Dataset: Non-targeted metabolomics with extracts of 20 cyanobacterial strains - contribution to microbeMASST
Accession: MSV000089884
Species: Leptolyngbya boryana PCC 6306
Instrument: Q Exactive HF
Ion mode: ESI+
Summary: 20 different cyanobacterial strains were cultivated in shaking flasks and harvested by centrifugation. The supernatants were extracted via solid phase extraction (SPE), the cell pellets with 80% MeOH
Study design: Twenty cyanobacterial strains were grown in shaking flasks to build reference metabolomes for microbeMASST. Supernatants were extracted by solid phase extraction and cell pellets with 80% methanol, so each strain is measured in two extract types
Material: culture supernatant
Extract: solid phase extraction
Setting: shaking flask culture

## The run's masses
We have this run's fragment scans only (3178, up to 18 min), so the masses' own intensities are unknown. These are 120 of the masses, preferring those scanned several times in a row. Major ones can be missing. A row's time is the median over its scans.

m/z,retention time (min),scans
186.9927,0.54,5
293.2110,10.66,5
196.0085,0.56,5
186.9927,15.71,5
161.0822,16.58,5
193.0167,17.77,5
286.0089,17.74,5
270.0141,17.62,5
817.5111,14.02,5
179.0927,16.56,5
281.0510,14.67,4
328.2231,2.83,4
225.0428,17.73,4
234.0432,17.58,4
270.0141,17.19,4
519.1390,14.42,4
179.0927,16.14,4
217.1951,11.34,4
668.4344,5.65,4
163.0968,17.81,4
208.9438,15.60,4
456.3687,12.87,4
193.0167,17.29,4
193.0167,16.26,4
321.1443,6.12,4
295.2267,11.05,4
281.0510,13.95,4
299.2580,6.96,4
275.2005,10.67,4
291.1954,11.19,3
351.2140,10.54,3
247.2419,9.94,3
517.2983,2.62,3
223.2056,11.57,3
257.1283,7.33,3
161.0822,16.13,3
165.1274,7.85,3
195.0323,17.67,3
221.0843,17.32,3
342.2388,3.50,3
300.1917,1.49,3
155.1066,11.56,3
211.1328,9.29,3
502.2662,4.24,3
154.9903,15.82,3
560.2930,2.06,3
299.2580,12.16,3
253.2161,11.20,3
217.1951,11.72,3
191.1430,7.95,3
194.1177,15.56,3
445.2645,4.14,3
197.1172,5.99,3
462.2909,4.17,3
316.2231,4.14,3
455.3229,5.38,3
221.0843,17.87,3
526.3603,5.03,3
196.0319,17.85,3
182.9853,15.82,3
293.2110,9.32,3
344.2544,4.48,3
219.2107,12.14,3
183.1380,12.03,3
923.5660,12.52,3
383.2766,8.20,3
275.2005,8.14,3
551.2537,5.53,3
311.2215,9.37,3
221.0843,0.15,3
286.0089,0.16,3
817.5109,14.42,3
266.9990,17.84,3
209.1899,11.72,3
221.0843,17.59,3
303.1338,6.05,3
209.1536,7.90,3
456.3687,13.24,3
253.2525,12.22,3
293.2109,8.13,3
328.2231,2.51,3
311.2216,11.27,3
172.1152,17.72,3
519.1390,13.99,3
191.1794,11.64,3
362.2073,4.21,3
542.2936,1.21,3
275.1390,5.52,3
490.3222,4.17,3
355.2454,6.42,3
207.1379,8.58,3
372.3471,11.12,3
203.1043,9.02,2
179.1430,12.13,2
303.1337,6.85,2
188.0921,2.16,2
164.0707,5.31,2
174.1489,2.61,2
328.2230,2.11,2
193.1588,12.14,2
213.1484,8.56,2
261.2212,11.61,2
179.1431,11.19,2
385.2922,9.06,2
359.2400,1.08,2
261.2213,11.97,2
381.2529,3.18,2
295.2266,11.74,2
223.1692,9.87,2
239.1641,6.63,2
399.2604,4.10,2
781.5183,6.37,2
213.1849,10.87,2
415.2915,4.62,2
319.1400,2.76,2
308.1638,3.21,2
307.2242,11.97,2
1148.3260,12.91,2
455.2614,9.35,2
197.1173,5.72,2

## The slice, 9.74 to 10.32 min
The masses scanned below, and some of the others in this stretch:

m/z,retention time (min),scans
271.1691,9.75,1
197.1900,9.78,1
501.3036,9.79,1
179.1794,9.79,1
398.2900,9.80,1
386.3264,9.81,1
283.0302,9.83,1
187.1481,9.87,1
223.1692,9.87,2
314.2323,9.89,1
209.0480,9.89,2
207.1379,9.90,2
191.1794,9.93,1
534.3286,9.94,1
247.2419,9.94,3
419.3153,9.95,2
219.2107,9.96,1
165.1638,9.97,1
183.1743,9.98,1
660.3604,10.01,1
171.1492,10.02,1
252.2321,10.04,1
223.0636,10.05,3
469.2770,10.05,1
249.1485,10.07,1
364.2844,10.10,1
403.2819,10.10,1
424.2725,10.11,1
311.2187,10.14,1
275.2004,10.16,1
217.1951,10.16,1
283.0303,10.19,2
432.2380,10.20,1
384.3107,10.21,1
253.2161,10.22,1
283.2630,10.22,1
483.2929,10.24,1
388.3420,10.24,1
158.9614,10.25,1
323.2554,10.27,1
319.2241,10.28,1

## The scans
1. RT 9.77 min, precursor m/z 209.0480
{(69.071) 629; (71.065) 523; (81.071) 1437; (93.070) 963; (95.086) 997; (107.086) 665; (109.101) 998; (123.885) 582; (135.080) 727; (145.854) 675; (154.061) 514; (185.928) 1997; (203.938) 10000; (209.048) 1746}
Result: Reads as inorganic or metal-containing ion.

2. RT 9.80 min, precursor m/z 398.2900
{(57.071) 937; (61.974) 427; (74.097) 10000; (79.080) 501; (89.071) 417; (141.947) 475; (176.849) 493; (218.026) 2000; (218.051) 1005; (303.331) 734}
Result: By mass alone: 74.097 C4H12N+, 57.071 C4H9+. Tentative formulas, best first: C22H40NO5+, score 0.49. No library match.

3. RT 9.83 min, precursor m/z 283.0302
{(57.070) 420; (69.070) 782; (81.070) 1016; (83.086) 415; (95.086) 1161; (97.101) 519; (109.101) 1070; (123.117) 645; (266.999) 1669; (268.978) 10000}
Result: By mass alone: 81.070 C6H9+, 69.070 C5H9+. No formula scored well. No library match.

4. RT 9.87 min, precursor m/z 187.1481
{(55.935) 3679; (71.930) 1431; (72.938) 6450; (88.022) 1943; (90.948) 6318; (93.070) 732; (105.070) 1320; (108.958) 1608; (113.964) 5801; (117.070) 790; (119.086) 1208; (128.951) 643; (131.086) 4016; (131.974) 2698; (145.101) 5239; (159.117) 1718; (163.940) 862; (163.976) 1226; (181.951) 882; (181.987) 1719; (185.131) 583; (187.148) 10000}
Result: Ion formula probably C14H19+. Possibly formed in the source. Some main peaks are unassigned, so the spectrum may be mixed.

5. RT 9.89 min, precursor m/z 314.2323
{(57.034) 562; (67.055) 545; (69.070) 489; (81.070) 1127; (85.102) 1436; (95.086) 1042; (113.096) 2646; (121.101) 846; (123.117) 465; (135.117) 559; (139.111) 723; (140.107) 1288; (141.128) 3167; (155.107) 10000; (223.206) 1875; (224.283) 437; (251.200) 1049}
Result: Ion formula probably C17H32NO4+.
Fragment ions: m/z 251.200 C16H27O2+ (CH5NO2 lost) | m/z 223.206 C15H27O+ (C2H5NO3 lost) | m/z 155.107 C9H15O2+ | m/z 141.128 C9H17O+ | m/z 140.107 C8H14NO+ | m/z 139.111 C9H15O+ | m/z 135.117 C10H15+ | m/z 123.117 C9H15+ | m/z 121.101 C9H13+ | m/z 113.096 C7H13O+ | m/z 95.086 C7H11+ | m/z 85.102 C6H13+ | m/z 81.070 C6H9+ | m/z 69.070 C5H9+ | m/z 67.055 C5H7+ | m/z 57.034 C3H5O+

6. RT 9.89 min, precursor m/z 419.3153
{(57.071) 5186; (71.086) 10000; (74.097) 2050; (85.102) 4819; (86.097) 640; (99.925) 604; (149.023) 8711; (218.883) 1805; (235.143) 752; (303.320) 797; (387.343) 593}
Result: By mass alone: 149.023 C8H5O3+, 85.102 C6H13+, 74.097 C4H12N+, 71.086 C5H11+, 57.071 C4H9+. No formula scored well. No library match.

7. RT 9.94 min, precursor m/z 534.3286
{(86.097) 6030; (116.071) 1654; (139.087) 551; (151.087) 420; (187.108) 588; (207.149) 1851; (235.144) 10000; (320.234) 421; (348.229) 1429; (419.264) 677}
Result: By mass alone: 139.087 C7H11N2O+, 116.071 C5H10NO2+, 86.097 C5H12N+. Tentative formulas, best first: C27H44N5O6+, score 0.25. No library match.

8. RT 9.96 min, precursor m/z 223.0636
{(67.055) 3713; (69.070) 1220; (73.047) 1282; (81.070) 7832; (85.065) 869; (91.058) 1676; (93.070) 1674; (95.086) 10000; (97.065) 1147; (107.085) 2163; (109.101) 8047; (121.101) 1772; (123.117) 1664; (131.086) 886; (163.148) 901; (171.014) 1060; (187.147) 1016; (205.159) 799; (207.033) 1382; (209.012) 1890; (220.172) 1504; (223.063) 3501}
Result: By mass alone: 131.086 C10H11+, 107.085 C8H11+, 97.065 C6H9O+, 95.086 C7H11+, 93.070 C7H9+, 85.065 C5H9O+, 81.070 C6H9+, 69.070 C5H9+, 67.055 C5H7+. No formula scored well. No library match.

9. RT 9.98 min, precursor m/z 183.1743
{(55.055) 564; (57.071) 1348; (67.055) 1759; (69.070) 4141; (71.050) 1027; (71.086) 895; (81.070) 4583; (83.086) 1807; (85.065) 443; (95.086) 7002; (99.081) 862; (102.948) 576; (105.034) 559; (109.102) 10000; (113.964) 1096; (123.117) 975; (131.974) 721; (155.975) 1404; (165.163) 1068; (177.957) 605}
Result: Ion C12H23O+, likely [M+H]+ of C12H22O; structure open.
Fragment ions: m/z 165.163 C12H21+ (H2O lost) | m/z 123.117 C9H15+ (C3H8O lost) | m/z 109.102 C8H13+ (C4H10O lost) | m/z 99.081 C6H11O+ (C6H12 lost) | m/z 95.086 C7H11+ (C5H12O lost) | m/z 85.065 C5H9O+ (C7H14 lost) | m/z 83.086 C6H11+ | m/z 81.070 C6H9+ | m/z 71.086 C5H11+ | m/z 71.050 C4H7O+ | m/z 69.070 C5H9+ | m/z 67.055 C5H7+ | m/z 57.071 C4H9+ | m/z 55.055 C4H7+

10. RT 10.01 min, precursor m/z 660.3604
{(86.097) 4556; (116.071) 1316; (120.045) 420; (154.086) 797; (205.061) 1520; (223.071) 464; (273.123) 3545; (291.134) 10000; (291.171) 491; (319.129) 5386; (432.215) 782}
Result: By mass alone: 154.086 C8H12NO2+, 116.071 C5H10NO2+, 86.097 C5H12N+. No formula scored well. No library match.

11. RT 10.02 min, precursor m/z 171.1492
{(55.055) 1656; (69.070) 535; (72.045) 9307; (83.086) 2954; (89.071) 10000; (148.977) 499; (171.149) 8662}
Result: Ion C9H19N2O+, likely [M+H]+ of C9H18N2O; structure open.
Fragment ions: m/z 171.149 C9H19N2O+ (precursor) | m/z 89.071 C3H9N2O+ (C6H10 lost) | m/z 83.086 C6H11+ (C3H8N2O lost) | m/z 72.045 C3H6NO+ (C6H13N lost) | m/z 69.070 C5H9+ | m/z 55.055 C4H7+
Structure candidates for C9H18N2O [M+H]+, most likely first: 3-Cyclohexyl-1,1-dimethylurea, CN(C)C(=O)NC1CCCCC1 0.28 | something else 0.72

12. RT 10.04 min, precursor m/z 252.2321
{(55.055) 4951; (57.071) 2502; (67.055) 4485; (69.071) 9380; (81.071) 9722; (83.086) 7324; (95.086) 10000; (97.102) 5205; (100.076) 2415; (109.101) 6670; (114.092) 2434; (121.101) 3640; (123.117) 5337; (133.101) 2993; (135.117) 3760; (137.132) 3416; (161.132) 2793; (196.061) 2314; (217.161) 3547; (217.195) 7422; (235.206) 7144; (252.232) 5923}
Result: A weak lead: FA 16:2 amide, C16H29NO, [M+H]+.
Fragment ions: m/z 252.232 C16H30NO+ (precursor) | m/z 235.206 C16H27O+ (NH3 lost) | m/z 217.195 C16H25+ (H2O + NH3 lost) | m/z 137.132 C10H17+ | m/z 135.117 C10H15+ | m/z 133.101 C10H13+ | m/z 123.117 C9H15+ | m/z 121.101 C9H13+ | m/z 114.092 C6H12NO+ | m/z 109.101 C8H13+ | m/z 100.076 C5H10NO+ | m/z 97.102 C7H13+ | m/z 95.086 C7H11+ | m/z 83.086 C6H11+ | m/z 81.071 C6H9+ | m/z 69.071 C5H9+ | m/z 67.055 C5H7+ | m/z 57.071 C4H9+ | m/z 55.055 C4H7+

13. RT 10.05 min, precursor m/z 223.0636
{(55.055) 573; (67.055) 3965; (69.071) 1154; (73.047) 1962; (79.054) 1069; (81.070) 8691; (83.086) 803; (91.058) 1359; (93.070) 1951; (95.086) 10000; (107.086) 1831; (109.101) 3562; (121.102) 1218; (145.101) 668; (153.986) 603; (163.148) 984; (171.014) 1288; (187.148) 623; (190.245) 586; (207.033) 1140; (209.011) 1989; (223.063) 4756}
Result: By mass alone: 107.086 C8H11+, 95.086 C7H11+, 93.070 C7H9+, 83.086 C6H11+, 81.070 C6H9+, 79.054 C6H7+, 69.071 C5H9+, 67.055 C5H7+, 55.055 C4H7+. No formula scored well. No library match.

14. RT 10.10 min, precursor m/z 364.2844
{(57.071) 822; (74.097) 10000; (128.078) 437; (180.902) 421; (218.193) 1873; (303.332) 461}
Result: Ion formula probably C22H38NO3+.
Fragment ions: m/z 74.097 C4H12N+ | m/z 57.071 C4H9+

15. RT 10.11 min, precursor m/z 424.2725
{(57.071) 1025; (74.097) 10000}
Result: By mass alone: 74.097 C4H12N+. Tentative formulas, best first: C20H42NO6S+, score 0.17. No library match.

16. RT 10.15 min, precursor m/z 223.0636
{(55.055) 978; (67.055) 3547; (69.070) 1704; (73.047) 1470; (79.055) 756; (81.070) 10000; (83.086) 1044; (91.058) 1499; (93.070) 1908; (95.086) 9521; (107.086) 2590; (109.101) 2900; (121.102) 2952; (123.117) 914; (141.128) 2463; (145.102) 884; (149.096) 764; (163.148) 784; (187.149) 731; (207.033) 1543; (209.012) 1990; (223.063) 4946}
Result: By mass alone: 107.086 C8H11+, 95.086 C7H11+, 93.070 C7H9+, 83.086 C6H11+, 81.070 C6H9+, 79.055 C6H7+, 69.070 C5H9+, 67.055 C5H7+, 55.055 C4H7+. No formula scored well. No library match.

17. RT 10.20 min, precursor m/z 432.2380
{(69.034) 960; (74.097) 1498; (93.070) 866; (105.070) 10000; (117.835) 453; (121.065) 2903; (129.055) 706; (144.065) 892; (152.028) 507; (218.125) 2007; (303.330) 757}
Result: Ion formula probably C24H34NO6+.
Fragment ions: m/z 129.055 C6H9O3+ | m/z 121.065 C8H9O+ | m/z 105.070 C8H9+ | m/z 93.070 C7H9+ | m/z 74.097 C4H12N+ | m/z 69.034 C4H5O+

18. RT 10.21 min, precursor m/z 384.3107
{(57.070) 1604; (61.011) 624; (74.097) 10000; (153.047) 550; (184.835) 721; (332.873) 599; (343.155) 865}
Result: Ion formula probably C22H42NO4+.
Fragment ions: m/z 74.097 C4H12N+ | m/z 57.070 C4H9+

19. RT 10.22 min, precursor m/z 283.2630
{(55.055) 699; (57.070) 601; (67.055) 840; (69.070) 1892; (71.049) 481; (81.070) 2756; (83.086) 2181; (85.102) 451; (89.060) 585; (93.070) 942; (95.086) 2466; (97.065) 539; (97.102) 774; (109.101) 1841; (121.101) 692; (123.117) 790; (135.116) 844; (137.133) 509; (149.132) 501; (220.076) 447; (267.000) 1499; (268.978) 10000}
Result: Composition C18H35O2+; not identified further. Some main peaks are unassigned, so the spectrum may be mixed.

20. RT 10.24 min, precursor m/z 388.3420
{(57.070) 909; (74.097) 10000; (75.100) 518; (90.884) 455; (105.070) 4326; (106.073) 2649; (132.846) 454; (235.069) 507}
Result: Ion formula probably C22H46NO4+.
Fragment ions: m/z 105.070 C8H9+ | m/z 74.097 C4H12N+ | m/z 57.070 C4H9+

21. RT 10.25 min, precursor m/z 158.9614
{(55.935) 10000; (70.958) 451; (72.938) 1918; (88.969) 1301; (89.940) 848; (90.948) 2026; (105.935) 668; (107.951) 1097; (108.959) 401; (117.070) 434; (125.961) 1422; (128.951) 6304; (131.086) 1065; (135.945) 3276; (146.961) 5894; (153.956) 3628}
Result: Reads as salt cluster ion.

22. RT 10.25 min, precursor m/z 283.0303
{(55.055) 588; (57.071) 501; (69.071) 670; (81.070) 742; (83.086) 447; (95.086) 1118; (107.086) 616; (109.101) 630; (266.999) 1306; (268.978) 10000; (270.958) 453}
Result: By mass alone: 81.070 C6H9+. No formula scored well. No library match.

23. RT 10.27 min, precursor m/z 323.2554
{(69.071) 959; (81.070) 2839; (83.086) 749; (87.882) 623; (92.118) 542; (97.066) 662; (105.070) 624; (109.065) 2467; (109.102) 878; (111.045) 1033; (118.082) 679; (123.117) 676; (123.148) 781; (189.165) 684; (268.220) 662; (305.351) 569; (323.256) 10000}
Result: By mass alone: 123.117 C9H15+, 109.102 C8H13+, 109.065 C7H9O+, 105.070 C8H9+, 83.086 C6H11+, 81.070 C6H9+, 69.071 C5H9+. No formula scored well. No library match.

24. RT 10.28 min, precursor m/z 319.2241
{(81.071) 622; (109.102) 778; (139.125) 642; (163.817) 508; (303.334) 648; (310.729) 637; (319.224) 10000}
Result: Composition C18H32NaO3+; not identified further. This ion alone may not settle the call.

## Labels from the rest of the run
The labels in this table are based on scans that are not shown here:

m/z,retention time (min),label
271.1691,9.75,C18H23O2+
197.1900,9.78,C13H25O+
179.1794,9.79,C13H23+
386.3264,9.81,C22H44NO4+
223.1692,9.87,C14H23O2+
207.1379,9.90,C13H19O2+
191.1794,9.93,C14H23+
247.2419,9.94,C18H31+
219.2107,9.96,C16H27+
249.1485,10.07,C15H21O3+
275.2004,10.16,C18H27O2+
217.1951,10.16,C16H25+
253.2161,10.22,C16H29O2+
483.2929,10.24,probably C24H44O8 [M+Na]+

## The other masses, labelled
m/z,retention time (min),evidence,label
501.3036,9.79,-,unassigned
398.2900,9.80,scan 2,unassigned
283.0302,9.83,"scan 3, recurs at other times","unassigned (perhaps background, or a peak's tail)"
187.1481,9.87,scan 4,tentatively C14H19+ (the spectrum may be mixed)
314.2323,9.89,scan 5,tentatively C17H32NO4+
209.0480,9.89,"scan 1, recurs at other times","probably an inorganic or metal-containing ion (perhaps background, or a peak's tail)"
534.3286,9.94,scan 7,unassigned
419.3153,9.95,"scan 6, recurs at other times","unassigned (perhaps background, or a peak's tail)"
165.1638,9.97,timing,probably [M+H-H2O]+ of the molecule that gives 183.1743 (C12H22O)
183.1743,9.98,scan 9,probably C12H22O [M+H]+
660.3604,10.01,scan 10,unassigned
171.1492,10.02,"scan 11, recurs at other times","probably C9H18N2O [M+H]+ (perhaps background, or a peak's tail)"
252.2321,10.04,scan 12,"tentatively FA 16:2 amide, C16H29NO [M+H]+"
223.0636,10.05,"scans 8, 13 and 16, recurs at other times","unassigned (perhaps background, or a peak's tail)"
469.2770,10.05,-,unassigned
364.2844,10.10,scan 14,tentatively C22H38NO3+
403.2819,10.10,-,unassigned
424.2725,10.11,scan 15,unassigned
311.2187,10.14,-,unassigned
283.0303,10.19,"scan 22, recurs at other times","unassigned (perhaps background, or a peak's tail)"
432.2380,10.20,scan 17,tentatively C24H34NO6+
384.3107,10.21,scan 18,tentatively C22H42NO4+
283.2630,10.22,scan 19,probably C18H35O2+ (the spectrum may be mixed)
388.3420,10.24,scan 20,tentatively C22H46NO4+
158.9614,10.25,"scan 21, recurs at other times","probably a salt cluster ion (perhaps background, or a peak's tail)"
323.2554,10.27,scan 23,unassigned
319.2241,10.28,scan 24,probably C18H32NaO3+

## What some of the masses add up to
- At 9.98 min, 2 masses probably come from one molecule, C12H22O: 183.1743 [M+H]+ and 165.1638 [M+H-H2O]+.